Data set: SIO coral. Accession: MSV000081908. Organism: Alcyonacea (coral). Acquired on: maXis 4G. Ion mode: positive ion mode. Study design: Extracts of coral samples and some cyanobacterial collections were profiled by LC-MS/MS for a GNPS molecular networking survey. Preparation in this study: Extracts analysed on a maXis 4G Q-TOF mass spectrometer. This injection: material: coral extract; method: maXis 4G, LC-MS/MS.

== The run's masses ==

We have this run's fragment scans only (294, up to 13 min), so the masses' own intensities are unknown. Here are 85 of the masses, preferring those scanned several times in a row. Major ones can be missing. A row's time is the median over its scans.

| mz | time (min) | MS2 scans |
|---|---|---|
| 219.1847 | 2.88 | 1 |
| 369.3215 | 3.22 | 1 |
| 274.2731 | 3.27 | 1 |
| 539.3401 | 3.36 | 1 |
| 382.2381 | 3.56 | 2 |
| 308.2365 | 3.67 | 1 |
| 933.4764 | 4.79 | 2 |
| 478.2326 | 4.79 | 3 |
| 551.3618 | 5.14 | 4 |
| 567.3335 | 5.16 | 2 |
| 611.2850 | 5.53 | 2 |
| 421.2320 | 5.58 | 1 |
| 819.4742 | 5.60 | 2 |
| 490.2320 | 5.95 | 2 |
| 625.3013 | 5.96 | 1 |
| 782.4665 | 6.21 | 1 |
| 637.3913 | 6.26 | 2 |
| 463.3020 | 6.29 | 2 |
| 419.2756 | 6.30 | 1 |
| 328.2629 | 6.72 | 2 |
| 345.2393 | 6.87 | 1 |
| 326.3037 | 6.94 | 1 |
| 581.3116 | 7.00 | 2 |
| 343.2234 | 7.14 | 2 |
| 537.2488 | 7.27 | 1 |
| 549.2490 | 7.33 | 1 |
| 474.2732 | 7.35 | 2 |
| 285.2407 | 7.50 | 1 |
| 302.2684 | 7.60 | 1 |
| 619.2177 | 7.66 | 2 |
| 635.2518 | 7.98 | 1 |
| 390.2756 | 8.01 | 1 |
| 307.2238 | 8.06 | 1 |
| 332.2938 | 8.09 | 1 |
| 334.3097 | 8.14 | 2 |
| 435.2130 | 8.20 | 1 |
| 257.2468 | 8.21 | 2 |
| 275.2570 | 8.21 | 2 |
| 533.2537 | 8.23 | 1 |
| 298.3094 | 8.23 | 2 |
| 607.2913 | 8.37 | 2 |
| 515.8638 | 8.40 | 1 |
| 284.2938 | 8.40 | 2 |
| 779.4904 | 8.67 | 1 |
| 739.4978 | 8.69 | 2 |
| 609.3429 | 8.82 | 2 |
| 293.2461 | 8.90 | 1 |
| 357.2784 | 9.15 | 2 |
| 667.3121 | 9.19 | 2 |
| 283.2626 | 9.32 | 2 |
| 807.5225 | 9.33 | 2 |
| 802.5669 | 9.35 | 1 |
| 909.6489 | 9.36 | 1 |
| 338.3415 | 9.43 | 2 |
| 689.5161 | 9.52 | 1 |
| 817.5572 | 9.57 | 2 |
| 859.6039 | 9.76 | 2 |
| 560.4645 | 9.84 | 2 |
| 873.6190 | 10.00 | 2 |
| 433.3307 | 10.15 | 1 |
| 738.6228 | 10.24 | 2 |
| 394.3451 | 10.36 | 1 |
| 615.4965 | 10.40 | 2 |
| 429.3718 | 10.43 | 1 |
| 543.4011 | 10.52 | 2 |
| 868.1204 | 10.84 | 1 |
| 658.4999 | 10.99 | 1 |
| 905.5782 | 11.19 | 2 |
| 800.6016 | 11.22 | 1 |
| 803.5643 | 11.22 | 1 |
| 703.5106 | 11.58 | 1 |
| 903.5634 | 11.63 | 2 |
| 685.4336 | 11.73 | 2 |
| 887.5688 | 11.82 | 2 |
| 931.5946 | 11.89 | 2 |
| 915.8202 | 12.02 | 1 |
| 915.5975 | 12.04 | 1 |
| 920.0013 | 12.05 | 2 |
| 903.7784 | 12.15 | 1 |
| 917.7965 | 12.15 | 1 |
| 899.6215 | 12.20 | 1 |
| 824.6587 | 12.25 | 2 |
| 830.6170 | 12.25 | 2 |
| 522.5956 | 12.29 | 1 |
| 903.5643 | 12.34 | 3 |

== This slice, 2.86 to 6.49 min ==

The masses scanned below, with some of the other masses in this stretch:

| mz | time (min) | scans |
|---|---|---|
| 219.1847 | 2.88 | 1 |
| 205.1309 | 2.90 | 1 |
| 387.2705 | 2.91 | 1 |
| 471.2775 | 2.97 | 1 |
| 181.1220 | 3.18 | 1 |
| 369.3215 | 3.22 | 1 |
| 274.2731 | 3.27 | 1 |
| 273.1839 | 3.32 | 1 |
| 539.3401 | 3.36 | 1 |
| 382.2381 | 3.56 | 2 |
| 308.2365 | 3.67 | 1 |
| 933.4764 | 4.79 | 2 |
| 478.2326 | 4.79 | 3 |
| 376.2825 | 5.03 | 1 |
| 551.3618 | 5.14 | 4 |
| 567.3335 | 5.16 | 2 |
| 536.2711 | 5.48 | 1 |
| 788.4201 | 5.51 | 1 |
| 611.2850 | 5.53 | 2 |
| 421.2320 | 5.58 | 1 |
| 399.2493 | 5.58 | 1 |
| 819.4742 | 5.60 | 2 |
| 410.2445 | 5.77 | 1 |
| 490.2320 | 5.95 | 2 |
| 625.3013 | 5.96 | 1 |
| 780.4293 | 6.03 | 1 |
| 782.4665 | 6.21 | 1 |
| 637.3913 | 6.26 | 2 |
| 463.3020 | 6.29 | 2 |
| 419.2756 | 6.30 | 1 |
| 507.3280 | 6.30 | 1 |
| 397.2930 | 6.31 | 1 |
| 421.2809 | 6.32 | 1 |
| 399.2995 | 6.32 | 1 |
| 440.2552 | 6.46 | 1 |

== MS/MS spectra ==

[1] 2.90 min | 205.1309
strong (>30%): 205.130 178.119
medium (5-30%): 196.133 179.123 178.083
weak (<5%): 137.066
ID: Tentative composition C10H18N2NaO+. Estimated probability 0.84.
Peak assignments:
- 178.119 = C9H17NNaO+
- 205.130 = precursor

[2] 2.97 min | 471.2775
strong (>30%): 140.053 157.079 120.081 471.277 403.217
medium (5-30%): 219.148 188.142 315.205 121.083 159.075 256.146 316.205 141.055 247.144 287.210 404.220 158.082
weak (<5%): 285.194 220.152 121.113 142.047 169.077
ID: [M+H]+ of C26H38N4O2S; probably CC(C)=CCNC(Cc1ccccc1)C(=O)NC(C(=O)NC(c1nccs1)C(C)C)C(C)C or a near isomer. Estimated probability 0.72.
Peak assignments:
- 120.081 = C8H10N+
- 140.053 = C7H10NS+
- 157.079 = C7H13N2S+
- 188.142 = C13H18N+
- 219.148 = C13H19N2O+
- 247.144 = C14H19N2O2+
- 256.146 = C12H22N3OS+
- 285.194 = C18H25N2O+
- 287.210 = C18H27N2O+
- 315.205 = C19H27N2O2+
- 403.217 = C21H31N4O2S+
- 471.277 = precursor

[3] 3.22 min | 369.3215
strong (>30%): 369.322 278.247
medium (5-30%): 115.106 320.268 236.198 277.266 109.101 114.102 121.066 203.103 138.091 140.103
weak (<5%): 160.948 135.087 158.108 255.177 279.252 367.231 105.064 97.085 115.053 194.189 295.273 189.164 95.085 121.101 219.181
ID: Small ions: 138.091 C8H12NO+, 121.101 C9H13+, 115.053 C9H7+, 114.102 C5H12N3+, 109.101 C8H13+, 95.085 C7H11+.

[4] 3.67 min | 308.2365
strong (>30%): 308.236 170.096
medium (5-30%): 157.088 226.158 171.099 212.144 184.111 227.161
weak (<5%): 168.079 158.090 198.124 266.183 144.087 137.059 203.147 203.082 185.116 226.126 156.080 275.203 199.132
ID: Tentative composition C22H30N+. Estimated probability 0.80.
Peak assignments:
- 156.080 = C11H10N+
- 157.088 = C11H11N+•
- 168.079 = C12H10N+
- 170.096 = C12H12N+
- 184.111 = C13H14N+
- 212.144 = C15H18N+
- 226.158 = C16H20N+
- 308.236 = precursor

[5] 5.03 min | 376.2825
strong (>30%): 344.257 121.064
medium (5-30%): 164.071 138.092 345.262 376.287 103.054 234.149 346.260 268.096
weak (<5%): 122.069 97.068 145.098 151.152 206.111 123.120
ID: Small ions: 121.064 C8H9O+, 103.054 C8H7+. Formula candidates: C23H38NO3+ 0.31.

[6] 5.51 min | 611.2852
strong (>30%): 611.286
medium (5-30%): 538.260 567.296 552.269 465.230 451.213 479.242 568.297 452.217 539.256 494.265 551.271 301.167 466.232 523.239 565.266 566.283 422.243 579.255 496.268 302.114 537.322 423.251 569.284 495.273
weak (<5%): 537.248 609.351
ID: Tentative composition C35H39N4O6+. Estimated probability 0.83.
Peak assignments:
- 301.167 = C18H23NO3+•
- 422.243 = C25H32N3O3+
- 452.217 = C25H30N3O5+
- 465.230 = C34H29N2+
- 466.232 = C26H32N3O5+
- 537.248 = C32H33N4O4+
- 552.269 = C33H36N4O4+•
- 567.296 = C34H39N4O4+
- 569.284 = C34H39N3O5+•
- 579.255 = C34H35N4O5+
- 611.286 = precursor

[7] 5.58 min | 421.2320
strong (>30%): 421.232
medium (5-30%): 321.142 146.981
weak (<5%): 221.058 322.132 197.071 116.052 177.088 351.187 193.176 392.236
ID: [M+Na]+ of C18H39O7P; best candidate, uncertain: Tri(butoxyethyl)phosphate, CCCCOCCOP(=O)(OCCOCCCC)OCCOCCCC. Estimated probability 0.65.
Peak assignments:
- 146.981 = C2H5NaO4P+
- 321.142 = C12H27NaO6P+
- 421.232 = precursor
Candidates for C18H39O7P [M+Na]+, with the chance of each:
- 73% Tri(butoxyethyl)phosphate, CCCCOCCOP(=O)(OCCOCCCC)OCCOCCCC
- 27% none of these

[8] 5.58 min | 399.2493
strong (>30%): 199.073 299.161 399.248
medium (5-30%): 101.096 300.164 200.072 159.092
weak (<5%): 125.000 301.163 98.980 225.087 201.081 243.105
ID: Appears at about the same time as scan 7, and the two masses fit one molecule, C18H39O7P, as [M+Na]+ there and [M+H]+ here. Tri(butoxyethyl)phosphate, C18H39O7P, [M+H]+, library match (level 2). SMILES C(COP(=O)(OCCOCCCC)OCCOCCCC)OCCCC The isomer CCCCOC(C)OP(=O)(OC(C)OCCCC)OC(C)OCCCC fits about as well.
Peak assignments:
- 101.096 = C6H13O+
- 125.000 = C2H6O4P+
- 199.073 = C6H16O5P+
- 225.087 = C8H18O5P+
- 299.161 = C12H28O6P+
- 399.248 = precursor

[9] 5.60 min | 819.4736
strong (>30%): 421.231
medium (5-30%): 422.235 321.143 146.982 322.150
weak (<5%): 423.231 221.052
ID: Comes out with scan 8, and the two masses fit one molecule, C18H39O7P, as [M+H]+ there and [2M+Na]+ here. The ion is then C36H78NaO14P2+.
Peak assignments:
- 321.143 = C12H27NaO6P+
- 421.231 = C18H39NaO7P+

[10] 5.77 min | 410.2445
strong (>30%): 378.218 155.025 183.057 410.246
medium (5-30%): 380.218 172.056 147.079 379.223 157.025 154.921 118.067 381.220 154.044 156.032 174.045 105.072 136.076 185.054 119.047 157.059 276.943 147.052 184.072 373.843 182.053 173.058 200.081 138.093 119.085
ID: Losses from the precursor: CH4O to 378.218. Small ions: 136.076 C8H10NO+, 119.085 C9H11+.

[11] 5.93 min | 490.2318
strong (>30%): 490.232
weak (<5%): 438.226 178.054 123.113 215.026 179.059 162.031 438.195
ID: C25H38ClNNaO5+; most likely C25H38ClNO5 as [M+Na]+. No structure assigned. Another ion of the same compound would help confirm this. Estimated probability 0.73.
Peak assignments:
- 178.054 = C11H11Cl+•
- 215.026 = C13H8ClO+
- 490.232 = precursor

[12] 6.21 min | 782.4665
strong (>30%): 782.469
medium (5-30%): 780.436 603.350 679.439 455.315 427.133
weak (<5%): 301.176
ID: Tentative composition C41H68NO13+. Estimated probability 0.66.
Peak assignments:
- 455.315 = C29H43O4+
- 603.350 = C34H51O9+
- 679.439 = C38H63O10+
- 782.469 = precursor
Candidates for C41H64O13 [M+NH4]+, with the chance of each:
- 18% digitoxin, CC1OC(OC2C(O)CC(OC3C(O)CC(OC4CCC5(C)C(CCC6C5CCC5(C)C(C7=CC(=O)OC7)CCC65O)C4)OC3C)OC2C)CC(O)C1O
- 82% none of these

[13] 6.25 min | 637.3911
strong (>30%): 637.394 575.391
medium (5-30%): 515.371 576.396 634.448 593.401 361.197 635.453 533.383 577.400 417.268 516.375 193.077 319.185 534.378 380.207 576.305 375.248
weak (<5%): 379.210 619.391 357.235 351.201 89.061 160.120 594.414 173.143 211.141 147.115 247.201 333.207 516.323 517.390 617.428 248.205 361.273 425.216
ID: Tentative composition C33H58NaO10+. Estimated probability 0.58.
Peak assignments:
- 247.201 = C15H28NaO+
- 351.201 = C16H31O8+
- 361.197 = C19H30NaO5+
- 361.273 = C23H37O3+
- 375.248 = C21H36NaO4+
- 425.216 = C22H33O8+
- 533.383 = C32H53O6+
- 575.391 = C32H56NaO7+
- 576.396 = C32H57NaO7+•
- 593.401 = C32H58NaO8+
- 637.394 = precursor
Candidates for C33H58O10 [M+Na]+, with the chance of each:
- 21% Antibiotic X 14889C, CCC(C(=O)C(C)C(O)C(C)C1OC(O)(CC(=O)O)C(C)CC1C)C1OC(C)(C2(O)OC(CC)(C(C)O)CC2C)CC1C
- 79% none of these

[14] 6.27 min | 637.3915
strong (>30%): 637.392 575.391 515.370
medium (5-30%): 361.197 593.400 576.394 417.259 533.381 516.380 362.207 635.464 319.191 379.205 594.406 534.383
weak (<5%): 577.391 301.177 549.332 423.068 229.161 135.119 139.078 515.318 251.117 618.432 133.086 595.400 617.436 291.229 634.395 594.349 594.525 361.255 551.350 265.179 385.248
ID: C33H58NaO10+; most likely C33H58O10 as [M+Na]+. No structure assigned. Estimated probability 0.88.
Peak assignments:
- 133.086 = C6H13O3+
- 265.179 = C16H25O3+
- 301.177 = C17H26NaO3+
- 319.191 = C19H27O4+
- 361.197 = C19H30NaO5+
- 361.255 = C19H37O6+
- 362.207 = C19H31NaO5+•
- 417.259 = C23H38NaO5+
- 575.391 = C32H56NaO7+
- 593.400 = C32H58NaO8+
- 637.392 = precursor
Candidates for C33H58O10 [M+Na]+, with the chance of each:
- 30% Antibiotic X 14889C, CCC(C(=O)C(C)C(O)C(C)C1OC(O)(CC(=O)O)C(C)CC1C)C1OC(C)(C2(O)OC(CC)(C(C)O)CC2C)CC1C
- 70% none of these

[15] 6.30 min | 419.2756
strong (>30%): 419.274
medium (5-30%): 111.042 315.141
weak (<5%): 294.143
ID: Tentative composition C23H40NaO5+. Estimated probability 0.54.
Peak assignments:
- 111.042 = C4H8NaO2+
- 419.274 = precursor

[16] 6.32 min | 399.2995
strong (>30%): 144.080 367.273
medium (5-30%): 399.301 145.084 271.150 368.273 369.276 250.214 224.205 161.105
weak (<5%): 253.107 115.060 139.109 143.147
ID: C25H39N2O2+; most likely C25H38N2O2 as [M+H]+. No structure assigned. Estimated probability 0.78. Class: Indoles and derivatives.
Peak assignments:
- 144.080 = C10H10N+
- 367.273 = C24H35N2O+
- 399.301 = precursor
Candidates for C25H38N2O2 [M+H]+, with the chance of each:
- 44% Hermitamide B, CCCCCCCC(CC=CCCC(=O)NCCc1c[nH]c2ccccc12)OC
- 12% N-(3-ethylindol-1-yl)-7-methoxytetradec-4-enamide, CCCCCCCC(CC=CCCC(=O)Nn1cc(CC)c2ccccc21)OC
- 4% N-[2-(1H-indol-3-yl)ethyl]-14-methoxytetradec-4-enamide, COCCCCCCCCCC=CCCC(=O)NCCc1c[nH]c2ccccc12
- 40% none of these

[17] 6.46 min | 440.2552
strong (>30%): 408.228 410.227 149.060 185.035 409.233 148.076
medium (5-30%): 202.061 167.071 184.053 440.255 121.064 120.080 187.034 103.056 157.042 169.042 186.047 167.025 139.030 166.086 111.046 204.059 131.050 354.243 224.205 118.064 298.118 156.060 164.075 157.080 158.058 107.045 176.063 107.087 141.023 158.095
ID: Tentative composition C24H39ClNO4+. Estimated probability 0.58.
Peak assignments:
- 118.064 = C8H8N+
- 120.080 = C8H10N+
- 121.064 = C8H9O+
- 139.030 = C8H8Cl+
- 148.076 = C9H10NO+
- 149.060 = C9H9O2+
- 157.042 = C8H10ClO+
- 158.095 = C11H12N+
- 166.086 = C9H12NO2+
- 167.025 = C9H8ClO+
- 169.042 = C9H10ClO+
- 185.035 = C9H10ClO2+
- 298.118 = C15H21ClNO3+
- 354.243 = C23H32NO2+
- 408.228 = C23H35ClNO3+
- 440.255 = precursor
Candidates for C24H38ClNO4 [M+H]+, with the chance of each:
- 21% deoxy-Malyngamide C, CCCCCCCC(CC=CCCC(=O)NCC(=CCl)C1=CC(O)CCC1=O)OC
- 18% CCCCCCCC(CC=CCCC(=O)NCC(=CCl)C1=CCCC(O)C1=O)OC
- 61% none of these

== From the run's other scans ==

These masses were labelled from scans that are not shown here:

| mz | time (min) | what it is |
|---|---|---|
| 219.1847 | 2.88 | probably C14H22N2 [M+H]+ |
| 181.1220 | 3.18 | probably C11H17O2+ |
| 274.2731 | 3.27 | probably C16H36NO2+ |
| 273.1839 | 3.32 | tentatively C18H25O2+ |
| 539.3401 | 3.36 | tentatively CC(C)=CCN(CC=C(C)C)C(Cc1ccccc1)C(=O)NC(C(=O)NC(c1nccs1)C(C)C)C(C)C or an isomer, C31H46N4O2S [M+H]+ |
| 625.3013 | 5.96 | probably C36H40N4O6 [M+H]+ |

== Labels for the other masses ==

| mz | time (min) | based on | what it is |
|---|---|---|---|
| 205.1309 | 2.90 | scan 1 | tentatively C10H18N2NaO+ |
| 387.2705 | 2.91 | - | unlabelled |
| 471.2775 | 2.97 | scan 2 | likely CC(C)=CCNC(Cc1ccccc1)C(=O)NC(C(=O)NC(c1nccs1)C(C)C)C(C)C or an isomer, C26H38N4O2S [M+H]+ |
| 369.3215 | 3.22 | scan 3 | unlabelled |
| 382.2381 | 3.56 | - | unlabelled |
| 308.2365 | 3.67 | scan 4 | tentatively C22H30N+ |
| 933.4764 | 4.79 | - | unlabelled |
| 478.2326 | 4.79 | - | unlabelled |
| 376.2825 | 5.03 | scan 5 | unlabelled |
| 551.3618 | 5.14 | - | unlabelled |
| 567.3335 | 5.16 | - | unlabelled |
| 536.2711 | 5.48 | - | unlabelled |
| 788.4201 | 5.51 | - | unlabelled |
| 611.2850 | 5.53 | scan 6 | tentatively C35H39N4O6+ |
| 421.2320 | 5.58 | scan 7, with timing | probably [M+Na]+ of the molecule that gives 399.2493 (putatively Tri(butoxyethyl)phosphate or an isomer), usually a lab contaminant |
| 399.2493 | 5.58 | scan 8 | putatively Tri(butoxyethyl)phosphate or an isomer, C18H39O7P [M+H]+, usually a lab contaminant |
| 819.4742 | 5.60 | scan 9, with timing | probably [2M+Na]+ of the molecule that gives 399.2493 (putatively Tri(butoxyethyl)phosphate or an isomer), usually a lab contaminant |
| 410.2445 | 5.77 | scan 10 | unlabelled |
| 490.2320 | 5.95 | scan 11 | probably C25H38ClNO5 [M+Na]+ |
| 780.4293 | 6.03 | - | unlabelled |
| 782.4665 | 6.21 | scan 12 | tentatively C41H68NO13+ |
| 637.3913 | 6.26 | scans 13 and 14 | probably C33H58O10 [M+Na]+ |
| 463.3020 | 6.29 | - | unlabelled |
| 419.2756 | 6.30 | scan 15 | tentatively C23H40NaO5+ |
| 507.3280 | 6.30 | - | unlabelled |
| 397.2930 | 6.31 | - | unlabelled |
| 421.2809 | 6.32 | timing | probably [M+Na]+ of the molecule that gives 399.2995 (C25H38N2O2) |
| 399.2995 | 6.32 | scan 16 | probably C25H38N2O2 [M+H]+ |
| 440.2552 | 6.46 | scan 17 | tentatively C24H39ClNO4+ |

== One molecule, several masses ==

- At 5.58 min, 3 masses probably come from one molecule, putatively Tri(butoxyethyl)phosphate or an isomer (C18H39O7P), usually a lab contaminant: 399.2493 [M+H]+, 421.2320 [M+Na]+ and 819.4742 [2M+Na]+.
- At 6.32 min, 2 masses probably come from one molecule, C25H38N2O2: 399.2995 [M+H]+ and 421.2809 [M+Na]+.